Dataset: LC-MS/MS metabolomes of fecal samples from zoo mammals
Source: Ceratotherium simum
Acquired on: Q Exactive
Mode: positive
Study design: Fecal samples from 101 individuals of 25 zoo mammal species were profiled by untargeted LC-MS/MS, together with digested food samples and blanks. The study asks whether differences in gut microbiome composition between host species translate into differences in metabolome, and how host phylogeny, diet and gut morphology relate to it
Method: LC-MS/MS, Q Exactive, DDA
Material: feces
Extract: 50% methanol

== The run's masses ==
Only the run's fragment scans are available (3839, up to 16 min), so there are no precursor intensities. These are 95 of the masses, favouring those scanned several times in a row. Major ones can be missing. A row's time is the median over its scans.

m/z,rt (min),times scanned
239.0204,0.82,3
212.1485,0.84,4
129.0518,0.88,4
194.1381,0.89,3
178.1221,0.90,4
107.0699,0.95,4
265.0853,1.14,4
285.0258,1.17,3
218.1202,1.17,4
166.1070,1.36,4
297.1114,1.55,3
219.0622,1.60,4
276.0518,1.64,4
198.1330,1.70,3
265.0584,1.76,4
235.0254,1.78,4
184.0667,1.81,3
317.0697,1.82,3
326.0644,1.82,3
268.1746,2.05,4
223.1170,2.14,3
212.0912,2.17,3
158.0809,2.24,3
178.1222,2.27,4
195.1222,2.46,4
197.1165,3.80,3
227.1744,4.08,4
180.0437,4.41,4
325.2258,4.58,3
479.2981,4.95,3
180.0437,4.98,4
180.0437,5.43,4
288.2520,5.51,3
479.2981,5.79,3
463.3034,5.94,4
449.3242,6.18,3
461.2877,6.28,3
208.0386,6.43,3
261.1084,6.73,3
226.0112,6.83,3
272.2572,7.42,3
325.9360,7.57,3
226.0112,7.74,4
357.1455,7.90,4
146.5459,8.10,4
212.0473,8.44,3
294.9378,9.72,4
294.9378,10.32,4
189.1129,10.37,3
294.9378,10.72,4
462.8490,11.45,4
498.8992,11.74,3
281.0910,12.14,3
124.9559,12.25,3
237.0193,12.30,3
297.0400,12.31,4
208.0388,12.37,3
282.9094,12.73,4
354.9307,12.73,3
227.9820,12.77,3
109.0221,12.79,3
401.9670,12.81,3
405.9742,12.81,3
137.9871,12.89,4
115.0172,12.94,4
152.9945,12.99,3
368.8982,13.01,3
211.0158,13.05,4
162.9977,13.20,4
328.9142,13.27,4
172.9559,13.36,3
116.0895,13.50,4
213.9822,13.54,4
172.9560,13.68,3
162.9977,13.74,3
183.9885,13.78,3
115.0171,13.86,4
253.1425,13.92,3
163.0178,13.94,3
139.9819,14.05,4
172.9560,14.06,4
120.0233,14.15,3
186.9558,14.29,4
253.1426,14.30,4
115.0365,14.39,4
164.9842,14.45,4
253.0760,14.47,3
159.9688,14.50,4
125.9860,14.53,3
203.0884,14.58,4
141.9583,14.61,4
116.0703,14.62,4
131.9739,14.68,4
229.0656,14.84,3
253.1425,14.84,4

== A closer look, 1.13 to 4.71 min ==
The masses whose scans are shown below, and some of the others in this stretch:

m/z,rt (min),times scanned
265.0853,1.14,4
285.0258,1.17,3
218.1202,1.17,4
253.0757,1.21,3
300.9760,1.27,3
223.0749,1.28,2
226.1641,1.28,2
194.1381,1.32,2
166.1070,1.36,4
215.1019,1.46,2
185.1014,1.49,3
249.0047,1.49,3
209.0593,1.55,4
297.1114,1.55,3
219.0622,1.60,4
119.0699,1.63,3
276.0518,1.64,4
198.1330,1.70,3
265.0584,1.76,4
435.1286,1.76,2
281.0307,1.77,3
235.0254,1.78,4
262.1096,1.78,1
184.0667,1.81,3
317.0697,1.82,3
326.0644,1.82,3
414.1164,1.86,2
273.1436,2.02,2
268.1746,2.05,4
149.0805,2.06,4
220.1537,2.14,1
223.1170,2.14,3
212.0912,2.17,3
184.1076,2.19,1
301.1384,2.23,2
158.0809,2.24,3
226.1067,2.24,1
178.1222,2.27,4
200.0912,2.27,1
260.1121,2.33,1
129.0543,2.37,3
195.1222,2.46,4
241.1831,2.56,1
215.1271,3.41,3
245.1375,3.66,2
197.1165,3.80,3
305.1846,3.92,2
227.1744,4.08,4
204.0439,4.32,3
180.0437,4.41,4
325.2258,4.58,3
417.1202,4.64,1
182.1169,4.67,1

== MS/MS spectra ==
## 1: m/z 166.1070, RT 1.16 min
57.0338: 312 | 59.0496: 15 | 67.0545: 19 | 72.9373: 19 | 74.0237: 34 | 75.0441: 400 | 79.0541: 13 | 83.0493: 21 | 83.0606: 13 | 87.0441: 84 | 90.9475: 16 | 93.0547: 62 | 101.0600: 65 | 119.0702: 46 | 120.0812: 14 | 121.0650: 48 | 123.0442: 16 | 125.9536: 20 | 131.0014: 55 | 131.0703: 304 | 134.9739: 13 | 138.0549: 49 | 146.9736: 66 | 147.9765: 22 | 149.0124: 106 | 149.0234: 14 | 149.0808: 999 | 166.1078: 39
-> Composition C6H16NO4+; not identified further. (p = 0.99).
Annotated peaks:
- 57.0338: C3H5O+
- 75.0441: C3H7O2+
- 87.0441: C4H7O2+
- 93.0547: C3H9O3+
- 101.0600: C5H9O2+
- 119.0702: C5H11O3+
- 131.0703: C6H11O3+
- 149.0808: C6H13O4+
- 166.1078: C6H16NO4+ precursor

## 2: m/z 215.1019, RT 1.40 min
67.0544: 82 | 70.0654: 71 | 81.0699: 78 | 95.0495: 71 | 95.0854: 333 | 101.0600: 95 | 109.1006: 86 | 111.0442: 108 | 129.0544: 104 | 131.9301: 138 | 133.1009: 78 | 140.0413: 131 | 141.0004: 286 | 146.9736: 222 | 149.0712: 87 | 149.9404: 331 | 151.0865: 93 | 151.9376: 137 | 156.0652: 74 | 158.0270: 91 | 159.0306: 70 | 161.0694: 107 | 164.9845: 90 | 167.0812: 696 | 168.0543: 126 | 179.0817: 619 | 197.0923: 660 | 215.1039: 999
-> Likely formula C9H14N2O4 ([M+H]+, ion C9H15N2O4+). (p = 0.94).
Annotated peaks:
- 67.0544: C5H7+
- 70.0654: C4H8N+
- 81.0699: C6H9+
- 95.0495: C6H7O+
- 95.0854: C7H11+
- 101.0600: C5H9O2+
- 109.1006: C8H13+
- 111.0442: C6H7O2+
- 129.0544: C6H9O3+
- 149.0712: C8H9N2O+
- 151.0865: C8H11N2O+
- 156.0652: C7H10NO3+
- 167.0812: C8H11N2O2+
- 179.0817: C9H11N2O2+
- 197.0923: C9H13N2O3+
- 215.1039: C9H15N2O4+ precursor

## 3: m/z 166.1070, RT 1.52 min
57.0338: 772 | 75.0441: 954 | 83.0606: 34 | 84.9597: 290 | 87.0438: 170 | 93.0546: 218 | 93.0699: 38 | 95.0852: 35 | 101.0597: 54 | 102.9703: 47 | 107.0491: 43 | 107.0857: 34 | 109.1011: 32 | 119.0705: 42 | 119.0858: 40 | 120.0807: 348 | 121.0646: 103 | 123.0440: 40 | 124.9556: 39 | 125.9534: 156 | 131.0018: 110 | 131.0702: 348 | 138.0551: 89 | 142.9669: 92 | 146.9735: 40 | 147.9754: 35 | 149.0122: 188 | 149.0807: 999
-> Composition C6H16NO4+; not identified further. (p = 0.98).
Annotated peaks:
- 57.0338: C3H5O+
- 75.0441: C3H7O2+
- 87.0438: C4H7O2+
- 93.0546: C3H9O3+
- 101.0597: C5H9O2+
- 119.0705: C5H11O3+
- 131.0702: C6H11O3+
- 149.0807: C6H13O4+

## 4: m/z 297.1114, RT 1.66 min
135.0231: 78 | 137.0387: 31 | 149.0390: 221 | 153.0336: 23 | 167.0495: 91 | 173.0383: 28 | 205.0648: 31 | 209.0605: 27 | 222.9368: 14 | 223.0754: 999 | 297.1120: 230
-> The ion is best explained as C18H17O4+.
Annotated peaks:
- 167.0495: C12H7O+
- 223.0754: C15H11O2+
- 297.1120: C18H17O4+ precursor

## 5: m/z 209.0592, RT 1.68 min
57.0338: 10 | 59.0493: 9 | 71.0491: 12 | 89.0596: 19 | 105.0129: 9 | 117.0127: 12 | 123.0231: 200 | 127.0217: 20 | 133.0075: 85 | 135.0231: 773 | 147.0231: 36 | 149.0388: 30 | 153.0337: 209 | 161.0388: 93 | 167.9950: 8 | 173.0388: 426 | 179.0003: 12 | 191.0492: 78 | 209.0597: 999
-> The ion is best explained as C14H9O2+.

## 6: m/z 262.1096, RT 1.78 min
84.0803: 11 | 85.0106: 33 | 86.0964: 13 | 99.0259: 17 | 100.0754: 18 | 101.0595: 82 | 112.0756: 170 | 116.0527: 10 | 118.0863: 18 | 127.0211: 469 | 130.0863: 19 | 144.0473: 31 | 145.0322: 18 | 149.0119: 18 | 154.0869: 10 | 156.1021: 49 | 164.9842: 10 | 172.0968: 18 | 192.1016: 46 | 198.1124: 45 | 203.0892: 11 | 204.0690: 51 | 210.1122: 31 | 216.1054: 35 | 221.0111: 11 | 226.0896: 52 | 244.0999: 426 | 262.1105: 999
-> Composition C11H20NO4S+; not identified further. (p = 0.94).
Annotated peaks:
- 85.0106: C4H5S+
- 101.0595: C5H9O2+
- 112.0756: C6H10NO+
- 127.0211: C6H7OS+
- 130.0863: C6H12NO2+
- 144.0473: C6H10NOS+
- 156.1021: C8H14NO2+
- 192.1016: C11H14NO2+
- 198.1124: C10H16NO3+
- 204.0690: C8H14NO3S+
- 210.1122: C11H16NO3+
- 216.1054: C10H18NO2S+
- 226.0896: C11H16NO2S+
- 244.0999: C11H18NO3S+
- 262.1105: C11H20NO4S+ precursor

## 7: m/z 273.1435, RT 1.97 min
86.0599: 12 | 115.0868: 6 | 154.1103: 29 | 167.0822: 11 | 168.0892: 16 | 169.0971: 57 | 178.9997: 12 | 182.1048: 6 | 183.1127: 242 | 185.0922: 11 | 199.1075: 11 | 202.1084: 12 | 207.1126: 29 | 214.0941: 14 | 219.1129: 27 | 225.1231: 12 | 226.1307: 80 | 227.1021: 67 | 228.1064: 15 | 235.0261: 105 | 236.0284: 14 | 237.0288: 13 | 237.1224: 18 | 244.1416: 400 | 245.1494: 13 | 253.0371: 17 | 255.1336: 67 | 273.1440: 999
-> Likely formula C12H20N2O5 ([M+H]+, ion C12H21N2O5+). (p = 0.80).
Annotated peaks:
- 169.0971: C8H13N2O2+
- 183.1127: C9H15N2O2+
- 207.1126: C11H15N2O2+
- 219.1129: C12H15N2O2+
- 226.1307: C11H18N2O3+•
- 227.1021: C10H15N2O4+
- 237.1224: C12H17N2O3+
- 255.1336: C12H19N2O4+
- 273.1440: C12H21N2O5+ precursor

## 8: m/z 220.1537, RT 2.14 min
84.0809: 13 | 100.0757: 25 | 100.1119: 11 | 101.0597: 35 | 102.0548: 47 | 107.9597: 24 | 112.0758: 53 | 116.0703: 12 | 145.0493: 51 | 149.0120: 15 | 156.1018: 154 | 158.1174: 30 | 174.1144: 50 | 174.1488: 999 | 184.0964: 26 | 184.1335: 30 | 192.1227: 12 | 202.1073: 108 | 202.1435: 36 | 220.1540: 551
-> Likely formula C10H21NO4 ([M+H]+, ion C10H22NO4+). (p = 0.99).
Annotated peaks:
- 102.0548: C4H8NO2+
- 112.0758: C6H10NO+
- 156.1018: C8H14NO2+
- 174.1488: C9H20NO2+
- 220.1540: C10H22NO4+ precursor

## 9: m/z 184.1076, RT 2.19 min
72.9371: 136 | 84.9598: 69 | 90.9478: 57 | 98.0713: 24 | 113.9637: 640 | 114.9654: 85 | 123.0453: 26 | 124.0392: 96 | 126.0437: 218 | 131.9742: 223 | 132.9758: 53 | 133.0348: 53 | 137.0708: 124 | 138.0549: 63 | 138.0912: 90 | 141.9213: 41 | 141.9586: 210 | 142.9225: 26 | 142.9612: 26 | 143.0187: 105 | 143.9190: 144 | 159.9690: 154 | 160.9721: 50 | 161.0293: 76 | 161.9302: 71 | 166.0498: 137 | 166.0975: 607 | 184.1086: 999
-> Likely formula C8H13N3O2 ([M+H]+, ion C8H14N3O2+).

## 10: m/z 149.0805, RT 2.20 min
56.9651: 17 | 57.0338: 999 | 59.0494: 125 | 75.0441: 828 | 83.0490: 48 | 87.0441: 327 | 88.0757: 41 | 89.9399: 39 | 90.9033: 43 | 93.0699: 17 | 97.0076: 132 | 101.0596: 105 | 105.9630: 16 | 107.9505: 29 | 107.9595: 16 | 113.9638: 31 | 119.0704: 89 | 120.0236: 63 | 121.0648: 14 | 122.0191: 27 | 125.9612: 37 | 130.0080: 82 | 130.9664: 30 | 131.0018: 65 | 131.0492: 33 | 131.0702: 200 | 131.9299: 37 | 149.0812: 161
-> Composition C6H13O4+; not identified further. (p = 0.99).
Annotated peaks:
- 57.0338: C3H5O+
- 59.0494: C3H7O+
- 75.0441: C3H7O2+
- 83.0490: C5H7O+
- 87.0441: C4H7O2+
- 101.0596: C5H9O2+
- 119.0704: C5H11O3+
- 131.0702: C6H11O3+
- 149.0812: C6H13O4+ precursor

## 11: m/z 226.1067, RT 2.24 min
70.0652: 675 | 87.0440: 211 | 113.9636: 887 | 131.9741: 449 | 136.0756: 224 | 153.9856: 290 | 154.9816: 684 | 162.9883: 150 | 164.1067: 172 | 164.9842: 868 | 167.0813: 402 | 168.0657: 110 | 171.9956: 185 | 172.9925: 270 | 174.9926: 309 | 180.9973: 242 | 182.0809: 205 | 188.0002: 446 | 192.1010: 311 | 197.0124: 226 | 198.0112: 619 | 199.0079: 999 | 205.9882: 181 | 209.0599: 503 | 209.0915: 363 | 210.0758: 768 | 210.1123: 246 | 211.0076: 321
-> Tentative composition C11H16NO4+. Much of the strong signal is not assigned to this ion.

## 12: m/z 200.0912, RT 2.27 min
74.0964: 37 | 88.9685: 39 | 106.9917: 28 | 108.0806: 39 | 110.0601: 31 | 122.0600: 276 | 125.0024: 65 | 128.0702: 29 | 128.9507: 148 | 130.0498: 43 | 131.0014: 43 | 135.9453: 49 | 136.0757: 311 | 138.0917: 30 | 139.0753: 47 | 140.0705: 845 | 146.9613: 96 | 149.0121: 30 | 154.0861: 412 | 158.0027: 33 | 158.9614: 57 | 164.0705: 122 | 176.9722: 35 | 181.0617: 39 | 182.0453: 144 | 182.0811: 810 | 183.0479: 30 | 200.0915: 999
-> Composition C9H14NO4+; not identified further. (p = 0.96).
Annotated peaks:
- 108.0806: C7H10N+
- 122.0600: C7H8NO+
- 130.0498: C5H8NO3+
- 136.0757: C8H10NO+
- 139.0753: C8H11O2+
- 140.0705: C7H10NO2+
- 154.0861: C8H12NO2+
- 164.0705: C9H10NO2+
- 182.0811: C9H12NO3+
- 200.0915: C9H14NO4+ precursor

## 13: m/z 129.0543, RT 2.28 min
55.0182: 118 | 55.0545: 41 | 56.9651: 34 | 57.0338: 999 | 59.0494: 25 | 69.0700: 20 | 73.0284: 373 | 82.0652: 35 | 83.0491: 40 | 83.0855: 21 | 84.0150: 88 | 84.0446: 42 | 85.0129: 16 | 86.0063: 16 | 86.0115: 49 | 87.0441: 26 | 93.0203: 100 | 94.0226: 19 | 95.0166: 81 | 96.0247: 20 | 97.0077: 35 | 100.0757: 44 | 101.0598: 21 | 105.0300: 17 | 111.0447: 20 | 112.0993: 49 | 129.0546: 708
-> Composition C6H9O3+; not identified further. (p = 0.99).
Annotated peaks:
- 55.0182: C3H3O+
- 55.0545: C4H7+
- 57.0338: C3H5O+
- 73.0284: C3H5O2+
- 83.0491: C5H7O+
- 129.0546: C6H9O3+ precursor

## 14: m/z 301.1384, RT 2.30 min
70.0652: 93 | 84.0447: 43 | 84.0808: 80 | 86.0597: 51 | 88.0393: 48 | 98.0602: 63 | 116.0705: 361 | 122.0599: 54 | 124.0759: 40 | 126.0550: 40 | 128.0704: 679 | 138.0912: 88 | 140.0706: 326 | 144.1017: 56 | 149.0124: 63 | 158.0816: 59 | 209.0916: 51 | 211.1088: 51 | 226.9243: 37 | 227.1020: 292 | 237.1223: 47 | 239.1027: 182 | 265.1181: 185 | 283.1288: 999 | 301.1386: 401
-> Likely formula C13H20N2O6 ([M+H]+, ion C13H21N2O6+). (p = 0.75).
Structure candidates for C13H20N2O6 [M+H]+, most likely first:
- O=C(O)C1CCCN1C(=O)C1CCC(=O)N1CC(O)CO (in silico): 0.12
- something else: 0.88
Annotated peaks:
- 70.0652: C4H8N+
- 84.0447: C4H6NO+
- 84.0808: C5H10N+
- 86.0597: C4H8NO+
- 88.0393: C3H6NO2+
- 98.0602: C5H8NO+
- 116.0705: C5H10NO2+
- 122.0599: C7H8NO+
- 124.0759: C7H10NO+
- 128.0704: C6H10NO2+
- 138.0912: C8H12NO+
- 140.0706: C7H10NO2+
- 144.1017: C7H14NO2+
- 158.0816: C7H12NO3+
- 209.0916: C10H13N2O3+
- 227.1020: C10H15N2O4+
- 237.1223: C12H17N2O3+
- 239.1027: C11H15N2O4+
- 265.1181: C13H17N2O4+
- 283.1288: C13H19N2O5+
- 301.1386: C13H21N2O6+ precursor

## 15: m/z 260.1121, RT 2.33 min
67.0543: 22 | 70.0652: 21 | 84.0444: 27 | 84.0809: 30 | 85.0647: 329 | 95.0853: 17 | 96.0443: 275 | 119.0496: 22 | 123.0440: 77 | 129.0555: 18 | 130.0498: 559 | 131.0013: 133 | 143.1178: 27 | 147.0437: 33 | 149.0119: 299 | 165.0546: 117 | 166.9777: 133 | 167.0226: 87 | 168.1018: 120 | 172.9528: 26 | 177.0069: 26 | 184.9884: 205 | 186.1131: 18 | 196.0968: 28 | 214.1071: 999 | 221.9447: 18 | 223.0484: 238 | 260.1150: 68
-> Likely formula C11H17NO6 ([M+H]+, ion C11H18NO6+). (p = 0.94). Likely class: Carboxylic acids and derivatives.
Annotated peaks:
- 85.0647: C5H9O+
- 96.0443: C5H6NO+
- 123.0440: C7H7O2+
- 130.0498: C5H8NO3+
- 165.0546: C9H9O3+
- 168.1018: C9H14NO2+
- 214.1071: C10H16NO4+
- 260.1150: C11H18NO6+ precursor

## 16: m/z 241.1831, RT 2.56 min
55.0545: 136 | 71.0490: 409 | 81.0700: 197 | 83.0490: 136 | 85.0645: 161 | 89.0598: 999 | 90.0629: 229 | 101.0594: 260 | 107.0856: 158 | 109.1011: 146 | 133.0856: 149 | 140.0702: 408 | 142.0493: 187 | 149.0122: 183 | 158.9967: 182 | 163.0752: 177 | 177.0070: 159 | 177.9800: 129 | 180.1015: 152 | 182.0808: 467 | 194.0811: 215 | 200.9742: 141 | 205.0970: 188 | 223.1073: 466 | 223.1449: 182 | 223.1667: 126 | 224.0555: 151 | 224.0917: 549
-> No formula scored well. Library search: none.

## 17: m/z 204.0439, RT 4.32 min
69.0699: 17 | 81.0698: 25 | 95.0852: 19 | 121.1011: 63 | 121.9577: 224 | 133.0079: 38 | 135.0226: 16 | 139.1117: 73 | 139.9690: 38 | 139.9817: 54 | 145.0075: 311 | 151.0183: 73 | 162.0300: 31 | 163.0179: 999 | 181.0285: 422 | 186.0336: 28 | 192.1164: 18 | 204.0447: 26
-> No formula scored well. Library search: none.

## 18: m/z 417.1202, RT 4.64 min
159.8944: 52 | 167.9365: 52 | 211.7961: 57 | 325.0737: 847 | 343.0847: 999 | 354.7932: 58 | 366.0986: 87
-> Tentative composition C21H22ClN2O5+. (p = 0.68).
Structure candidates for C21H21ClN2O5 [M+H]+, most likely first:
- CCOC(=O)C1CCN(c2ccc([N+](=O)[O-])cc2C(=O)c2ccc(Cl)cc2)CC1: 0.46
- something else: 0.54
Annotated peaks:
- 325.0737: C18H14ClN2O2+
- 343.0847: C18H16ClN2O3+

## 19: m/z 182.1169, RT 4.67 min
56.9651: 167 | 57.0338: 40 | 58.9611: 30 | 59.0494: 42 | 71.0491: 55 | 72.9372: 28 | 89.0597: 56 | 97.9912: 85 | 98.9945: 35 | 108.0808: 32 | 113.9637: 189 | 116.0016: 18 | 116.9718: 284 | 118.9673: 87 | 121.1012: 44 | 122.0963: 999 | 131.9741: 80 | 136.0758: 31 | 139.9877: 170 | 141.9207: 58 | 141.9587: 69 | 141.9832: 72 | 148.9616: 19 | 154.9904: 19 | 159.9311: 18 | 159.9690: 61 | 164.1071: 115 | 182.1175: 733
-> Likely formula C10H15NO2 ([M+H]+, ion C10H16NO2+). (p = 0.90).
Annotated peaks:
- 57.0338: C3H5O+
- 59.0494: C3H7O+
- 71.0491: C4H7O+
- 121.1012: C9H13+
- 122.0963: C8H12N+
- 164.1071: C10H14NO+
- 182.1175: C10H16NO2+ precursor

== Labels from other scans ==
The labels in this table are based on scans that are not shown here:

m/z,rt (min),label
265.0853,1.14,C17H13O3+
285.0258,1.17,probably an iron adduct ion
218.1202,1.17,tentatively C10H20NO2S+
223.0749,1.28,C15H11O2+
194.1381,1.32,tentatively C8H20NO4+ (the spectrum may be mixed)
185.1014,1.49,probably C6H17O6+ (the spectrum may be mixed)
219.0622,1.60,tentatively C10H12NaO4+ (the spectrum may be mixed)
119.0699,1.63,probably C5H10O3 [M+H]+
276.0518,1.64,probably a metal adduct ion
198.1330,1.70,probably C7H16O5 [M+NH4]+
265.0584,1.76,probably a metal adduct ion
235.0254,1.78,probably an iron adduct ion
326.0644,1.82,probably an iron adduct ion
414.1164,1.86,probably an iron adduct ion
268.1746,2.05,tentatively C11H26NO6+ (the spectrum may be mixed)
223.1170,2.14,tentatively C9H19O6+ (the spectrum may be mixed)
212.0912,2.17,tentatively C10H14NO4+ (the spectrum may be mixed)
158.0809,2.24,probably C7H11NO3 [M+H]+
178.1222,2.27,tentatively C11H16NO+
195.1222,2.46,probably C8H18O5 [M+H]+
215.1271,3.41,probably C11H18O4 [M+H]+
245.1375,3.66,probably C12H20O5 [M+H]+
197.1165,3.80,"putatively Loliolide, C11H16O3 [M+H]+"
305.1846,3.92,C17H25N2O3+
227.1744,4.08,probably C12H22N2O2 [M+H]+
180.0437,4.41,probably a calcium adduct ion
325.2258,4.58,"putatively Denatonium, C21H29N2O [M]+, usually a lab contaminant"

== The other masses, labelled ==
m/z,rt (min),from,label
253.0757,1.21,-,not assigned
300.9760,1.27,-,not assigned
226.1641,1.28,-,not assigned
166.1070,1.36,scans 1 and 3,C6H16NO4+
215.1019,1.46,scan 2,probably C9H14N2O4 [M+H]+
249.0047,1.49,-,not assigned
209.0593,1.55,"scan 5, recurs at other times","C14H9O2+ (perhaps background, or a peak's tail)"
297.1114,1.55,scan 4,C18H17O4+
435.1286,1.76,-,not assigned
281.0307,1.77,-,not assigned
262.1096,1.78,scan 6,C11H20NO4S+
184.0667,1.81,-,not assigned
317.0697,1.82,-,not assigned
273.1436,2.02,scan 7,probably C12H20N2O5 [M+H]+
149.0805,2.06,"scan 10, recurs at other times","C6H13O4+ (perhaps background, or a peak's tail)"
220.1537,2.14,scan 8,probably C10H21NO4 [M+H]+
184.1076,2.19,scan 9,probably C8H13N3O2 [M+H]+
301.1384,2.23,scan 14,probably C13H20N2O6 [M+H]+
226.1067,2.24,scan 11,tentatively C11H16NO4+ (the spectrum may be mixed)
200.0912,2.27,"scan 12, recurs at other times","C9H14NO4+ (perhaps background, or a peak's tail)"
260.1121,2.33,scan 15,probably C11H17NO6 [M+H]+
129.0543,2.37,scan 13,C6H9O3+
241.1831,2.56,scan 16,not assigned
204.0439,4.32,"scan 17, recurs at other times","not assigned (perhaps background, or a peak's tail)"
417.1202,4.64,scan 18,tentatively C21H22ClN2O5+
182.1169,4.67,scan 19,probably C10H15NO2 [M+H]+